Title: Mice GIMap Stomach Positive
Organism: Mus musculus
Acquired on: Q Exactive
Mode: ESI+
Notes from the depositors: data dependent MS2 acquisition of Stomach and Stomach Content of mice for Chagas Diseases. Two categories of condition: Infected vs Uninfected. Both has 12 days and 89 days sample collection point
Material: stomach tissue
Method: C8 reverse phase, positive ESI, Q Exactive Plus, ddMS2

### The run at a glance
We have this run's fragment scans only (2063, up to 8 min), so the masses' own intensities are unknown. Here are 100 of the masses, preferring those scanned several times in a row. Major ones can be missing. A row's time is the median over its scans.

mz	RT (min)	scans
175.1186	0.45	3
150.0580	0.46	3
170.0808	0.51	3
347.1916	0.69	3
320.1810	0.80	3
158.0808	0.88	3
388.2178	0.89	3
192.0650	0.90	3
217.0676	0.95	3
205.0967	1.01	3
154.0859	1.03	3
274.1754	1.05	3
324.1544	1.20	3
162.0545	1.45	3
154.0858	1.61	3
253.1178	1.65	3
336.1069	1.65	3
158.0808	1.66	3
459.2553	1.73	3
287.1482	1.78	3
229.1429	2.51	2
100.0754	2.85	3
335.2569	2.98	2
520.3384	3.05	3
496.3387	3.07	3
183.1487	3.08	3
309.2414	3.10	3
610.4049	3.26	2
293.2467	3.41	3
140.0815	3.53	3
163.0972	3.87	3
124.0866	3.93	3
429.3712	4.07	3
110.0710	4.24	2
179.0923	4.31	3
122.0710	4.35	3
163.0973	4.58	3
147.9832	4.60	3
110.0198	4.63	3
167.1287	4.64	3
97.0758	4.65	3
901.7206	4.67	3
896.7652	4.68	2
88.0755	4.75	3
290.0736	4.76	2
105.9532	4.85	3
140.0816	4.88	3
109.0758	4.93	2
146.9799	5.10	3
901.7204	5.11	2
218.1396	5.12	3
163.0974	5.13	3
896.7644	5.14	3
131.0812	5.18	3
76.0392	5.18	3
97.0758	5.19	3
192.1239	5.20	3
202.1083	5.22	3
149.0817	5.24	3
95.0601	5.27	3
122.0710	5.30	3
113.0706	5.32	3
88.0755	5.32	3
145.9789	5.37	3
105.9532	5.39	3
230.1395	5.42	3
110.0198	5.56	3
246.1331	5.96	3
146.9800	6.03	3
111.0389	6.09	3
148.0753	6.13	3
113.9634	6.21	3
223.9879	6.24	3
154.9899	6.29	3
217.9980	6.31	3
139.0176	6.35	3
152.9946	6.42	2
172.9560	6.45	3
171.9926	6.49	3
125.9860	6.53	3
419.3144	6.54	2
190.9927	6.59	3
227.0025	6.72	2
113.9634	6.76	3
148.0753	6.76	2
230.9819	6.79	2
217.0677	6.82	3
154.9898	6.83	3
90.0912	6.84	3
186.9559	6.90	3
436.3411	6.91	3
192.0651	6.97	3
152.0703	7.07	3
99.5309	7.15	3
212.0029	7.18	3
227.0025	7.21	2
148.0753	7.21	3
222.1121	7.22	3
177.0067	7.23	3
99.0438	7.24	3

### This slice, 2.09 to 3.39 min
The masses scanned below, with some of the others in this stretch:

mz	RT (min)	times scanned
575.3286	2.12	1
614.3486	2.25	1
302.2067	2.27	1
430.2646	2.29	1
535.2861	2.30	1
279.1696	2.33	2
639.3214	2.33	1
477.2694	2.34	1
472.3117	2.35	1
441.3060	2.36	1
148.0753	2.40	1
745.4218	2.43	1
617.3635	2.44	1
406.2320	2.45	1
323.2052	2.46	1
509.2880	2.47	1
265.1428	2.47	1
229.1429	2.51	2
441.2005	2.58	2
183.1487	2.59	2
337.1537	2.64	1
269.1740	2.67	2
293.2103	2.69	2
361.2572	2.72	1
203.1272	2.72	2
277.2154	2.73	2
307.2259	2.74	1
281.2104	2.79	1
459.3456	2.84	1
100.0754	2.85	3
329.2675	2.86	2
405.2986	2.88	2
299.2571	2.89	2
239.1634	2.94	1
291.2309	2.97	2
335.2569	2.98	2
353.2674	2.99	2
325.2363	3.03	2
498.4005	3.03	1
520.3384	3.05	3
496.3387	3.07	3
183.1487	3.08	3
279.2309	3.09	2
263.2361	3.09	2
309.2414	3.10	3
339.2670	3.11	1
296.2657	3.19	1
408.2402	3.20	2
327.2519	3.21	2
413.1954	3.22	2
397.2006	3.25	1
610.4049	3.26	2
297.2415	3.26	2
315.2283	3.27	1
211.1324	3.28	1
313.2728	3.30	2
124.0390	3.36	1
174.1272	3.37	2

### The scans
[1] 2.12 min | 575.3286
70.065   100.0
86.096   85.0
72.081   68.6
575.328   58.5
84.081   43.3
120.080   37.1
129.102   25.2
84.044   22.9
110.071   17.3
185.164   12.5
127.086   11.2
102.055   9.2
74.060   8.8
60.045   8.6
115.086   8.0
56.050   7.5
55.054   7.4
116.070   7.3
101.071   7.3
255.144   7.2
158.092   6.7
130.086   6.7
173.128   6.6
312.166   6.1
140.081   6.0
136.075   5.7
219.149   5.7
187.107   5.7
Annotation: Ion C27H43N8O6+, likely [M+H]+ of C27H42N8O6; structure open. Class: Polypeptides.
Annotated peaks: 55.054: C4H7+; 56.050: C3H6N+; 60.045: C2H6NO+; 70.065: C4H8N+; 72.081: C4H10N+; 74.060: C3H8NO+; 84.044: C4H6NO+; 84.081: C5H10N+; 86.096: C5H12N+; 101.071: C4H9N2O+; 102.055: C4H8NO2+; 110.071: C5H8N3+; 115.086: C5H11N2O+; 116.070: C5H10NO2+; 120.080: C8H10N+; 127.086: C6H11N2O+; 129.102: C6H13N2O+; 130.086: C6H12NO2+; 136.075: C8H10NO+; 140.081: C6H10N3O+; 158.092: C6H12N3O2+; 173.128: C8H17N2O2+; 185.164: C10H21N2O+; 187.107: C8H15N2O3+; 219.149: C13H19N2O+; 255.144: C11H19N4O3+; 312.166: C13H22N5O4+; 575.328: precursor

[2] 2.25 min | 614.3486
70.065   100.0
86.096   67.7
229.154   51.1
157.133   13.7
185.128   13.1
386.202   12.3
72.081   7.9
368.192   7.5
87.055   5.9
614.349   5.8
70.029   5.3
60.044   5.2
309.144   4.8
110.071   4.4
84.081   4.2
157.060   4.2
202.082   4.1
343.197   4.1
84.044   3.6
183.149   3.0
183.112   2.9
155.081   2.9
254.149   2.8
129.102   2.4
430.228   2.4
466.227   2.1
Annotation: Ion C27H48N7O9+, likely [M+H]+ of C27H47N7O9; structure open. Class: Polypeptides.
Annotated peaks: 60.044: C2H6NO+; 70.029: C3H4NO+; 70.065: C4H8N+; 72.081: C4H10N+; 84.081: C5H10N+; 86.096: C5H12N+; 87.055: C3H7N2O+; 110.071: C5H8N3+; 157.060: C6H9N2O3+; 157.133: C8H17N2O+; 185.128: C9H17N2O2+; 202.082: C7H12N3O4+; 229.154: C11H21N2O3+; 309.144: C15H21N2O5+; 386.202: C16H28N5O6+; 614.349: precursor

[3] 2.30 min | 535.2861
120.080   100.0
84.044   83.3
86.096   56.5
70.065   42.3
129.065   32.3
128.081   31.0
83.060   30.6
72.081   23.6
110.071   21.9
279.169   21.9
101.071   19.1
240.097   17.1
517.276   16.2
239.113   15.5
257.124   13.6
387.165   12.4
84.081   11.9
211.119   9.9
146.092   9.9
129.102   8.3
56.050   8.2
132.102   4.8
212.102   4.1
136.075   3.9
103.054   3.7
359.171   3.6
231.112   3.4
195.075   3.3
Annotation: Ion C25H39N6O7+, likely [M+H]+ of C25H38N6O7; structure open. Class: Polypeptides.
Annotated peaks: 56.050: C3H6N+; 70.065: C4H8N+; 72.081: C4H10N+; 83.060: C4H7N2+; 84.044: C4H6NO+; 84.081: C5H10N+; 86.096: C5H12N+; 101.071: C4H9N2O+; 110.071: C5H8N3+; 120.080: C8H10N+; 128.081: C5H10N3O+; 129.065: C5H9N2O2+; 129.102: C6H13N2O+; 132.102: C6H14NO2+; 146.092: C5H12N3O2+; 211.119: C9H15N4O2+; 212.102: C9H14N3O3+; 239.113: C10H15N4O3+; 240.097: C10H14N3O4+; 257.124: C10H17N4O4+; 279.169: C15H23N2O3+; 387.165: C19H23N4O5+; 517.276: C25H37N6O6+ loss of H2O
Candidates for C25H38N6O7 [M+H]+, with the chance of each: CCC(C)C(NC(=O)C(Cc1ccccc1)NC(=O)C(CCC(N)=O)NC(=O)C(N)CCC(N)=O)C(=O)O (in silico) 0.07; CC(C)CC(NC(=O)C(Cc1ccccc1)NC(=O)C(CCC(N)=O)NC(=O)C(N)CCC(N)=O)C(=O)O (in silico) 0.07; other 0.86

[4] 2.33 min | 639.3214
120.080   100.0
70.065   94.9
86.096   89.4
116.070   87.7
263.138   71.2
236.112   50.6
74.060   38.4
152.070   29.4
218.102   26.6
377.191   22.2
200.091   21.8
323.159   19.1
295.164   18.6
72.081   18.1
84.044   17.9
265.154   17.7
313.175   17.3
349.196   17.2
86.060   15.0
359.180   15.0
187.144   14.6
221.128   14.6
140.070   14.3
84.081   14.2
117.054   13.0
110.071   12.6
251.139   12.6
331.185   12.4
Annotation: Ion C30H47N4O11+, likely [M+H]+ of C30H46N4O11; structure open. Class: Carboxylic acids and derivatives.
Annotated peaks: 70.065: C4H8N+; 72.081: C4H10N+; 74.060: C3H8NO+; 84.044: C4H6NO+; 84.081: C5H10N+; 86.060: C4H8NO+; 86.096: C5H12N+; 110.071: C5H8N3+; 116.070: C5H10NO2+; 117.054: C5H9O3+; 120.080: C8H10N+; 140.070: C7H10NO2+; 152.070: C8H10NO2+; 187.144: C9H19N2O2+; 200.091: C9H14NO4+; 218.102: C9H16NO5+; 221.128: C12H17N2O2+; 236.112: C9H18NO6+; 251.139: C13H19N2O3+; 263.138: C14H19N2O3+; 265.154: C14H21N2O3+; 295.164: C15H23N2O4+; 313.175: C15H25N2O5+; 323.159: C16H23N2O5+; 331.185: C15H27N2O6+; 349.196: C15H29N2O7+; 359.180: C16H27N2O7+; 377.191: C16H29N2O8+
Candidates for C30H46N4O11 [M+H]+, with the chance of each: CCC(C)C(NC(=O)C(NCC(=O)C(O)C(O)C(O)CO)C(C)O)C(=O)NC(Cc1ccccc1)C(=O)N1CCCC1C(=O)O (in silico) 0.20; other 0.80

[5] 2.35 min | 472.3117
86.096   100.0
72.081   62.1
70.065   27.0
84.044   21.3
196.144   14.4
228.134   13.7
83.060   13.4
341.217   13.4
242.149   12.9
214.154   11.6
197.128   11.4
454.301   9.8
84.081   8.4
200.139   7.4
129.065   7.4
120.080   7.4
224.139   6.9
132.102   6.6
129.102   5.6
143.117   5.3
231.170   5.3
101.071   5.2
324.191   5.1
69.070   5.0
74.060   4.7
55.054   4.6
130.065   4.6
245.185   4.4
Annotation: Ion C22H42N5O6+, likely [M+H]+ of C22H41N5O6; structure open. Class: Carboxylic acids and derivatives. A better scan would help confirm this.
Annotated peaks: 55.054: C4H7+; 69.070: C5H9+; 70.065: C4H8N+; 72.081: C4H10N+; 74.060: C3H8NO+; 83.060: C4H7N2+; 84.044: C4H6NO+; 84.081: C5H10N+; 86.096: C5H12N+; 101.071: C4H9N2O+; 120.080: C8H10N+; 129.065: C5H9N2O2+; 129.102: C6H13N2O+; 130.065: C9H8N+; 132.102: C6H14NO2+; 143.117: C7H15N2O+; 196.144: C10H18N3O+; 197.128: C10H17N2O2+; 200.139: C9H18N3O2+; 214.154: C10H20N3O2+; 224.139: C11H18N3O2+; 228.134: C10H18N3O3+; 231.170: C11H23N2O3+; 242.149: C11H20N3O3+; 245.185: C12H25N2O3+; 324.191: C16H26N3O4+; 341.217: C16H29N4O4+; 454.301: C22H40N5O5+ loss of H2O

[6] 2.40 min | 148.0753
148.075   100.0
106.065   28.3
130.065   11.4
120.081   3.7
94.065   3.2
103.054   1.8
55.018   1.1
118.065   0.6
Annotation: Ion C9H10NO+, likely [M+H]+ of C9H9NO; structure open.
Annotated peaks: 94.065: C6H8N+ loss of C3H2O; 103.054: C8H7+ loss of CH3NO; 106.065: C7H8N+ loss of C2H2O; 120.081: C8H10N+ loss of CO; 130.065: C9H8N+ loss of H2O; 148.075: precursor
Candidates for C9H9NO [M+H]+, with the chance of each: O=C1CCc2ccccc2N1 0.49; other 0.51

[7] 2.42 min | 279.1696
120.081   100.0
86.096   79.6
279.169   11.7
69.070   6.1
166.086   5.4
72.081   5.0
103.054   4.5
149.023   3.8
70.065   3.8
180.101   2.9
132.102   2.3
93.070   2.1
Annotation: Neutral formula C15H22N2O3 ([M+H]+); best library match H-Leu-Phe-OH, SMILES CC(C)CC(N)C(=O)NC(Cc1ccccc1)C(=O)O. Regioisomers cannot be ruled out by MS2. Compound class: Organic acids and derivatives > Carboxylic acids and derivatives.
Annotated peaks: 69.070: C5H9+; 86.096: C5H12N+; 103.054: C8H7+; 120.081: C8H10N+; 166.086: C9H12NO2+; 279.169: precursor

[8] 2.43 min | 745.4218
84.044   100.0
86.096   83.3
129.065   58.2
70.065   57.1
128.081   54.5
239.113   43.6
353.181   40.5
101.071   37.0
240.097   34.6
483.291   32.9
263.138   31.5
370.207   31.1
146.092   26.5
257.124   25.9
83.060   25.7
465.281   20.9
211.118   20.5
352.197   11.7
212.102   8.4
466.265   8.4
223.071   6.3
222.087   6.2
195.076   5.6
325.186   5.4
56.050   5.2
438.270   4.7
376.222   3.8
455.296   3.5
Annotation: Ion C36H57N8O9+, likely [M+H]+ of C36H56N8O9; structure open. Class: Polypeptides.
Annotated peaks: 56.050: C3H6N+; 70.065: C4H8N+; 83.060: C4H7N2+; 84.044: C4H6NO+; 86.096: C5H12N+; 101.071: C4H9N2O+; 128.081: C5H10N3O+; 129.065: C5H9N2O2+; 146.092: C5H12N3O2+; 195.076: C9H11N2O3+; 211.118: C9H15N4O2+; 212.102: C9H14N3O3+; 222.087: C10H12N3O3+; 223.071: C10H11N2O4+; 239.113: C10H15N4O3+; 240.097: C10H14N3O4+; 257.124: C10H17N4O4+; 263.138: C14H19N2O3+; 466.265: C22H36N5O6+; 483.291: C22H39N6O6+

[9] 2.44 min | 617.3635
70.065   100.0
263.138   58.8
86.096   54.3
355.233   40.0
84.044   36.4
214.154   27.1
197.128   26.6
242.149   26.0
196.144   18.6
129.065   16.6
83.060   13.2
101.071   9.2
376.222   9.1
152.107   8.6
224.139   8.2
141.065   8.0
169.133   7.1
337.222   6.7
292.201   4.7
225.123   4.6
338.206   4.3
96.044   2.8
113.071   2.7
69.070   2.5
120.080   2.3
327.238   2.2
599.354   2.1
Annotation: Ion C31H49N6O7+, likely [M+H]+ of C31H48N6O7; structure open. Class: Polypeptides.
Annotated peaks: 70.065: C4H8N+; 83.060: C4H7N2+; 84.044: C4H6NO+; 86.096: C5H12N+; 101.071: C4H9N2O+; 129.065: C5H9N2O2+; 141.065: C6H9N2O2+; 152.107: C9H14NO+; 169.133: C9H17N2O+; 196.144: C10H18N3O+; 197.128: C10H17N2O2+; 214.154: C10H20N3O2+; 224.139: C11H18N3O2+; 225.123: C11H17N2O3+; 242.149: C11H20N3O3+; 263.138: C14H19N2O3+; 292.201: C16H26N3O2+; 338.206: C17H28N3O4+; 355.233: C17H31N4O4+; 376.222: C20H30N3O4+

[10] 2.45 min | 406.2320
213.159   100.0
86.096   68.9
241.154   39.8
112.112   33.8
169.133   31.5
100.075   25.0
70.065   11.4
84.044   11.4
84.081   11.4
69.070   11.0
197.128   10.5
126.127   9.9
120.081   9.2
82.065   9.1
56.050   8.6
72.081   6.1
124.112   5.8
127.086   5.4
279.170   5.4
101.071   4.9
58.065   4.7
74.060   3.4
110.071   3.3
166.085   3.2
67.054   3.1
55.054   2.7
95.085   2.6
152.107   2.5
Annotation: Ion C21H32N3O5+, likely [M+H]+ of C21H31N3O5; structure open.
Annotated peaks: 56.050: C3H6N+; 58.065: C3H8N+; 69.070: C5H9+; 70.065: C4H8N+; 72.081: C4H10N+; 82.065: C5H8N+; 84.044: C4H6NO+; 84.081: C5H10N+; 86.096: C5H12N+; 100.075: C5H10NO+; 101.071: C4H9N2O+; 112.112: C7H14N+; 120.081: C8H10N+; 124.112: C8H14N+; 126.127: C8H16N+; 127.086: C6H11N2O+; 169.133: C9H17N2O+; 197.128: C10H17N2O2+; 213.159: C11H21N2O2+; 241.154: C12H21N2O3+; 279.170: C15H23N2O3+

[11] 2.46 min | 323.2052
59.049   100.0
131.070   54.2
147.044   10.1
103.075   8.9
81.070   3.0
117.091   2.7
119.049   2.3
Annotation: Ion C15H31O7+, likely [M+H]+ of C15H30O7; structure open. Class: Organooxygen compounds.
Annotated peaks: 59.049: C3H7O+; 103.075: C5H11O2+; 131.070: C6H11O3+; 147.044: C9H7O2+

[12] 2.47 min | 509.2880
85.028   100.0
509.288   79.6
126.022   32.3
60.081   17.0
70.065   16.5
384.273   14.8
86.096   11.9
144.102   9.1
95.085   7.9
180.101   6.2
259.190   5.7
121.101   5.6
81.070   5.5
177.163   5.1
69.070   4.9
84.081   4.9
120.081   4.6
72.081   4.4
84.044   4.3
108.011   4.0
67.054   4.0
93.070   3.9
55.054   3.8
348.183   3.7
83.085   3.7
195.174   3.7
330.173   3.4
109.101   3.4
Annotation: Ion C23H45N2O8S+, likely [M+H]+ of C23H44N2O8S; structure open. Class: Fatty Acyls.
Annotated peaks: 60.081: C3H10N+; 69.070: C5H9+; 70.065: C4H8N+; 72.081: C4H10N+; 81.070: C6H9+; 84.044: C4H6NO+; 84.081: C5H10N+; 85.028: C4H5O2+; 86.096: C5H12N+; 95.085: C7H11+; 120.081: C8H10N+; 121.101: C9H13+; 126.022: C2H8NO3S+; 144.102: C7H14NO2+; 177.163: C13H21+; 180.101: C10H14NO2+; 259.190: C14H27O4+; 384.273: C21H38NO5+; 509.288: precursor
Candidates for C23H44N2O8S [M+H]+, with the chance of each: C[N+](C)(C)CC(CC(=O)[O-])OC(=O)CCCCCCCCCCCCC(=O)NCCS(=O)(=O)O (in silico) 0.22; other 0.78

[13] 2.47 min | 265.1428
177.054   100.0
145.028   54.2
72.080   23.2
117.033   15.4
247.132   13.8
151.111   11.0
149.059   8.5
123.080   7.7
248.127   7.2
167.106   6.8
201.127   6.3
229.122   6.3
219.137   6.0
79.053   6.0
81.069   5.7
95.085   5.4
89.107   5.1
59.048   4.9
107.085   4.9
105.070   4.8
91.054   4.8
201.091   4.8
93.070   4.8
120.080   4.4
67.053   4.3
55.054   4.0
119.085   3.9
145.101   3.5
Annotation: Composition C15H21O4+; not identified further.
Annotated peaks: 59.048: C3H7O+; 67.053: C5H7+; 79.053: C6H7+; 81.069: C6H9+; 91.054: C7H7+; 93.070: C7H9+; 95.085: C7H11+; 105.070: C8H9+; 107.085: C8H11+; 117.033: C8H5O+; 123.080: C8H11O+; 145.028: C9H5O2+; 149.059: C9H9O2+; 151.111: C10H15O+; 167.106: C10H15O2+ loss of C5H6O2; 177.054: C10H9O3+ loss of C5H12O; 201.091: C13H13O2+; 201.127: C14H17O+ loss of CH2O2 + H2O; 219.137: C14H19O2+ loss of CH2O2; 229.122: C15H17O2+ loss of 2 H2O; 247.132: C15H19O3+ loss of H2O

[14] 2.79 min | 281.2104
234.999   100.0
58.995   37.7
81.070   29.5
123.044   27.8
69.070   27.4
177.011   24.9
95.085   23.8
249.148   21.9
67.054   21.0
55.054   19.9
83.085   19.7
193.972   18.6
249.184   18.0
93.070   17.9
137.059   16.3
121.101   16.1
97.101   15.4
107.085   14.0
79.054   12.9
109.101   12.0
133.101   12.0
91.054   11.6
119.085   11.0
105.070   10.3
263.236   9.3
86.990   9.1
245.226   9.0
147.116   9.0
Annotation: Tentative composition C17H29O3+.
Annotated peaks: 55.054: C4H7+; 67.054: C5H7+; 69.070: C5H9+; 79.054: C6H7+; 81.070: C6H9+; 83.085: C6H11+; 91.054: C7H7+; 93.070: C7H9+; 95.085: C7H11+; 97.101: C7H13+; 105.070: C8H9+; 107.085: C8H11+; 109.101: C8H13+; 119.085: C9H11+; 121.101: C9H13+; 123.044: C7H7O2+; 133.101: C10H13+; 137.059: C8H9O2+; 147.116: C11H15+; 249.184: C16H25O2+ loss of CH4O
Candidates for C17H28O3 [M+H]+, with the chance of each: 10,11-Epoxy-7-ethyl-3,11-dimethyl-2,6-tridecadienoate, CCC(=CCCC(C)=CC(=O)O)CCC1OC1(C)CC 0.05; 1,9-Caryolanediol 9-acetate, CC(=O)OC1CCC2(O)CC1(C)CCC1C2CC1(C)C 0.04; other 0.91

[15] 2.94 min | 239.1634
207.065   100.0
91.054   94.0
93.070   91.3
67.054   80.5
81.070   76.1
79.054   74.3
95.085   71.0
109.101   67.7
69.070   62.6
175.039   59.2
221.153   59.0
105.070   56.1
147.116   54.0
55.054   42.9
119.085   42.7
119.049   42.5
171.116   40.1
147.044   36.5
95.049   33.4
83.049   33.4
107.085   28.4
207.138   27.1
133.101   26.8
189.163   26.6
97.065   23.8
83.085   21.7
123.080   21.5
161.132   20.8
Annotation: Ion C14H23O3+, likely [M+H]+ of C14H22O3; structure open.
Annotated peaks: 55.054: C4H7+; 67.054: C5H7+; 69.070: C5H9+; 79.054: C6H7+; 81.070: C6H9+; 83.049: C5H7O+; 83.085: C6H11+; 91.054: C7H7+; 93.070: C7H9+; 95.049: C6H7O+; 95.085: C7H11+; 97.065: C6H9O+; 105.070: C8H9+; 107.085: C8H11+; 109.101: C8H13+; 119.049: C8H7O+; 119.085: C9H11+; 123.080: C8H11O+; 133.101: C10H13+; 147.116: C11H15+ loss of C3H8O3; 161.132: C12H17+ loss of C2H6O3; 171.116: C13H15+; 207.138: C13H19O2+ loss of CH4O; 221.153: C14H21O2+ loss of H2O

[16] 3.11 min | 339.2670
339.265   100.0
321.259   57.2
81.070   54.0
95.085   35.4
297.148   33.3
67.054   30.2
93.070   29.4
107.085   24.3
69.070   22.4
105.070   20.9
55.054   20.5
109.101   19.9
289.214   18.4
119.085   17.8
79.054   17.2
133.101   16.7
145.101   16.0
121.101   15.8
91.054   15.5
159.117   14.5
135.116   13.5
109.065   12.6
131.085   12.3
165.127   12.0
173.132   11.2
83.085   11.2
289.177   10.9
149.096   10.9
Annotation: Fragments with one fitting formula: 173.132 C13H17+, 165.127 C11H17O+, 159.117 C12H15+, 149.096 C10H13O+, 145.101 C11H13+, 135.116 C10H15+, 133.101 C10H13+, 131.085 C10H11+, 121.101 C9H13+, 119.085 C9H11+, 109.101 C8H13+, 109.065 C7H9O+, 107.085 C8H11+, 105.070 C8H9+, 95.085 C7H11+, 93.070 C7H9+, 91.054 C7H7+, 83.085 C6H11+, 81.070 C6H9+, 79.054 C6H7+, 69.070 C5H9+, 67.054 C5H7+, 55.054 C4H7+. Possible markers: 91.054 (benzyl or tropylium).

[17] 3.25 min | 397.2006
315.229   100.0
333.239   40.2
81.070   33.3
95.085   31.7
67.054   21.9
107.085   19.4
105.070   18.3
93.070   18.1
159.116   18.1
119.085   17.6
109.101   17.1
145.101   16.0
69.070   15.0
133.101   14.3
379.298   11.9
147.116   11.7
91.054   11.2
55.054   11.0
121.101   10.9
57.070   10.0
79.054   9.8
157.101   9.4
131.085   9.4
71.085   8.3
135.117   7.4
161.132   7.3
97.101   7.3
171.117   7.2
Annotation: Fragments with one fitting formula: 171.117 C13H15+, 161.132 C12H17+, 159.116 C12H15+, 157.101 C12H13+, 147.116 C11H15+, 145.101 C11H13+, 135.117 C10H15+, 133.101 C10H13+, 131.085 C10H11+, 121.101 C9H13+, 119.085 C9H11+, 109.101 C8H13+, 107.085 C8H11+, 105.070 C8H9+, 97.101 C7H13+, 95.085 C7H11+, 93.070 C7H9+, 91.054 C7H7+, 81.070 C6H9+, 79.054 C6H7+, 71.085 C5H11+, 69.070 C5H9+, 67.054 C5H7+, 57.070 C4H9+, 55.054 C4H7+.

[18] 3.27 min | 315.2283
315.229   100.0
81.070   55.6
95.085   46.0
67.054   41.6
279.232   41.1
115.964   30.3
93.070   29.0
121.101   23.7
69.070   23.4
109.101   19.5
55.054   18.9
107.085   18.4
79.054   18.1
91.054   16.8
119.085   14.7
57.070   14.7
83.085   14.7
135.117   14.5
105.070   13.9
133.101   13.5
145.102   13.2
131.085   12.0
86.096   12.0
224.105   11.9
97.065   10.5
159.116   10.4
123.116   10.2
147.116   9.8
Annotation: Fragments with one fitting formula: 147.116 C11H15+, 135.117 C10H15+, 133.101 C10H13+, 123.116 C9H15+, 121.101 C9H13+, 119.085 C9H11+, 109.101 C8H13+, 107.085 C8H11+, 105.070 C8H9+, 97.065 C6H9O+, 95.085 C7H11+, 93.070 C7H9+, 91.054 C7H7+, 86.096 C5H12N+, 83.085 C6H11+, 81.070 C6H9+, 79.054 C6H7+, 69.070 C5H9+, 67.054 C5H7+, 57.070 C4H9+, 55.054 C4H7+. Possible markers: 91.054 (benzyl or tropylium), 86.096 (leucine or isoleucine immonium).

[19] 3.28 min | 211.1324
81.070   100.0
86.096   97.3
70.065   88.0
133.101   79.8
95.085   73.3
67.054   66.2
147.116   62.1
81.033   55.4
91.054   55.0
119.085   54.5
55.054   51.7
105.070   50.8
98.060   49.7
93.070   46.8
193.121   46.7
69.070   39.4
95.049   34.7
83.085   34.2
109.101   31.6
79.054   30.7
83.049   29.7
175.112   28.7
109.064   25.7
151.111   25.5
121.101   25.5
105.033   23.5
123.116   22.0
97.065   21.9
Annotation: Mass differences fit H2O to 193.121, 2 H2O to 175.112, C2H4O2 to 151.111, CH2O2 + H2O to 147.116. Fragments with one fitting formula: 151.111 C10H15O+, 147.116 C11H15+, 133.101 C10H13+, 123.116 C9H15+, 121.101 C9H13+, 119.085 C9H11+, 109.101 C8H13+, 109.064 C7H9O+, 105.070 C8H9+, 97.065 C6H9O+, 95.085 C7H11+, 95.049 C6H7O+, 93.070 C7H9+, 91.054 C7H7+, 86.096 C5H12N+, 83.085 C6H11+, 83.049 C5H7O+, 81.070 C6H9+, 81.033 C5H5O+, 79.054 C6H7+, 69.070 C5H9+, 67.054 C5H7+, 55.054 C4H7+. Possible markers: 91.054 (benzyl or tropylium), 86.096 (leucine or isoleucine immonium).

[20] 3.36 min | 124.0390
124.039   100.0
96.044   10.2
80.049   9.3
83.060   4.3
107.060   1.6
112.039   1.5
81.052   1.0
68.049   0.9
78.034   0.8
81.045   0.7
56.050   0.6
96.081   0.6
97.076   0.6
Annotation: Tentatively nicotinic acid, O=C(O)c1cccnc1 or a related isomer (C6H5NO2, [M+H]+). Class: Pyridines and derivatives.
Annotated peaks: 68.049: C4H6N+ loss of C2O2; 78.034: C5H4N+ loss of CH2O2; 80.049: C5H6N+ loss of CO2; 96.044: C5H6NO+ loss of CO; 124.039: precursor
Candidates for C6H5NO2 [M+H]+, with the chance of each: nicotinic acid, O=C(O)c1cccnc1 0.43; other 0.57

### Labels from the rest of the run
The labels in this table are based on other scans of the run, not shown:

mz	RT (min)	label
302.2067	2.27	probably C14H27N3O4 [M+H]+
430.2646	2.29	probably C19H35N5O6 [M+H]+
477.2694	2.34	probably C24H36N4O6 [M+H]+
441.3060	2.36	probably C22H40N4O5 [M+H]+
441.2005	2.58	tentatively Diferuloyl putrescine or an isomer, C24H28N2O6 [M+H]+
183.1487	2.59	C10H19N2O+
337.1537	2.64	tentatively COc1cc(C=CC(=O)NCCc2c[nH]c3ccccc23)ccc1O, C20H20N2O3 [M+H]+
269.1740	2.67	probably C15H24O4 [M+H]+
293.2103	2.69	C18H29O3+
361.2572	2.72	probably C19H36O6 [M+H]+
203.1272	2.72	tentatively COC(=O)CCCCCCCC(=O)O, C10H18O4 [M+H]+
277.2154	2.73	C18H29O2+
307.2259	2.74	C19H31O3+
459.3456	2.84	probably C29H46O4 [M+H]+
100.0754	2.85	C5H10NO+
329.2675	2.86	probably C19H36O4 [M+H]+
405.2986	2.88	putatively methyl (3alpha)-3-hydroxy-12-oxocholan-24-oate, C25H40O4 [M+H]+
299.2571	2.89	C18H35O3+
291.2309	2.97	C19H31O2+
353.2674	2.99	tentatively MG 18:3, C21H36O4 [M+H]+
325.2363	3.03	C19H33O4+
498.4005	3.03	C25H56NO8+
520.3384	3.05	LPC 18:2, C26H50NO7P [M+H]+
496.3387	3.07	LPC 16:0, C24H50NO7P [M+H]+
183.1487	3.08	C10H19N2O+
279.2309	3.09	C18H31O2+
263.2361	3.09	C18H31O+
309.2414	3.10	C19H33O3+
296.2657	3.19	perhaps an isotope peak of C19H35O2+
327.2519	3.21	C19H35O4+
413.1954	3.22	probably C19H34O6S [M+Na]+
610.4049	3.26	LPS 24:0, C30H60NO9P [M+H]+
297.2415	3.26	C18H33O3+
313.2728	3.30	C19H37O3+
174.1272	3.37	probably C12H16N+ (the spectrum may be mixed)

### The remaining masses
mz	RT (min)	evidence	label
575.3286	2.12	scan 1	probably C27H42N8O6 [M+H]+
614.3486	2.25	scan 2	probably C27H47N7O9 [M+H]+
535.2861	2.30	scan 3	probably C25H38N6O7 [M+H]+
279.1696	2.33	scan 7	putatively H-Leu-Phe-OH or an isomer, C15H22N2O3 [M+H]+
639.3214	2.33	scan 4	probably C30H46N4O11 [M+H]+
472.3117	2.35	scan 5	probably C22H41N5O6 [M+H]+
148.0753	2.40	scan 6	probably C9H9NO [M+H]+
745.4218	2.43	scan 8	probably C36H56N8O9 [M+H]+
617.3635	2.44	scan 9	probably C31H48N6O7 [M+H]+
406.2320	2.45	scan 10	probably C21H31N3O5 [M+H]+
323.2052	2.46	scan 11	probably C15H30O7 [M+H]+
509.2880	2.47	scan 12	probably C23H44N2O8S [M+H]+
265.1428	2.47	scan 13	C15H21O4+
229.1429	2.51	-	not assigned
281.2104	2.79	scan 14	tentatively C17H29O3+
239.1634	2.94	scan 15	probably C14H22O3 [M+H]+
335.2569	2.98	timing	probably [M+H-H2O]+ of the molecule that gives 353.2674 (tentatively MG 18:3)
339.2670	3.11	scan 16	not assigned
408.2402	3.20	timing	probably [M+NH4]+ of the molecule that gives 413.1954 (C19H34O6S)
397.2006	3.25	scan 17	not assigned
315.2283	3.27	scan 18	not assigned
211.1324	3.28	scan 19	not assigned
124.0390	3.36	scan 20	tentatively nicotinic acid or an isomer, C6H5NO2 [M+H]+

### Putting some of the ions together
- At 2.99 min, 2 masses probably come from one molecule, tentatively MG 18:3 (C21H36O4): 353.2674 [M+H]+ and 335.2569 [M+H-H2O]+.
- At 3.22 min, 2 masses probably come from one molecule, C19H34O6S: 413.1954 [M+Na]+ and 408.2402 [M+NH4]+.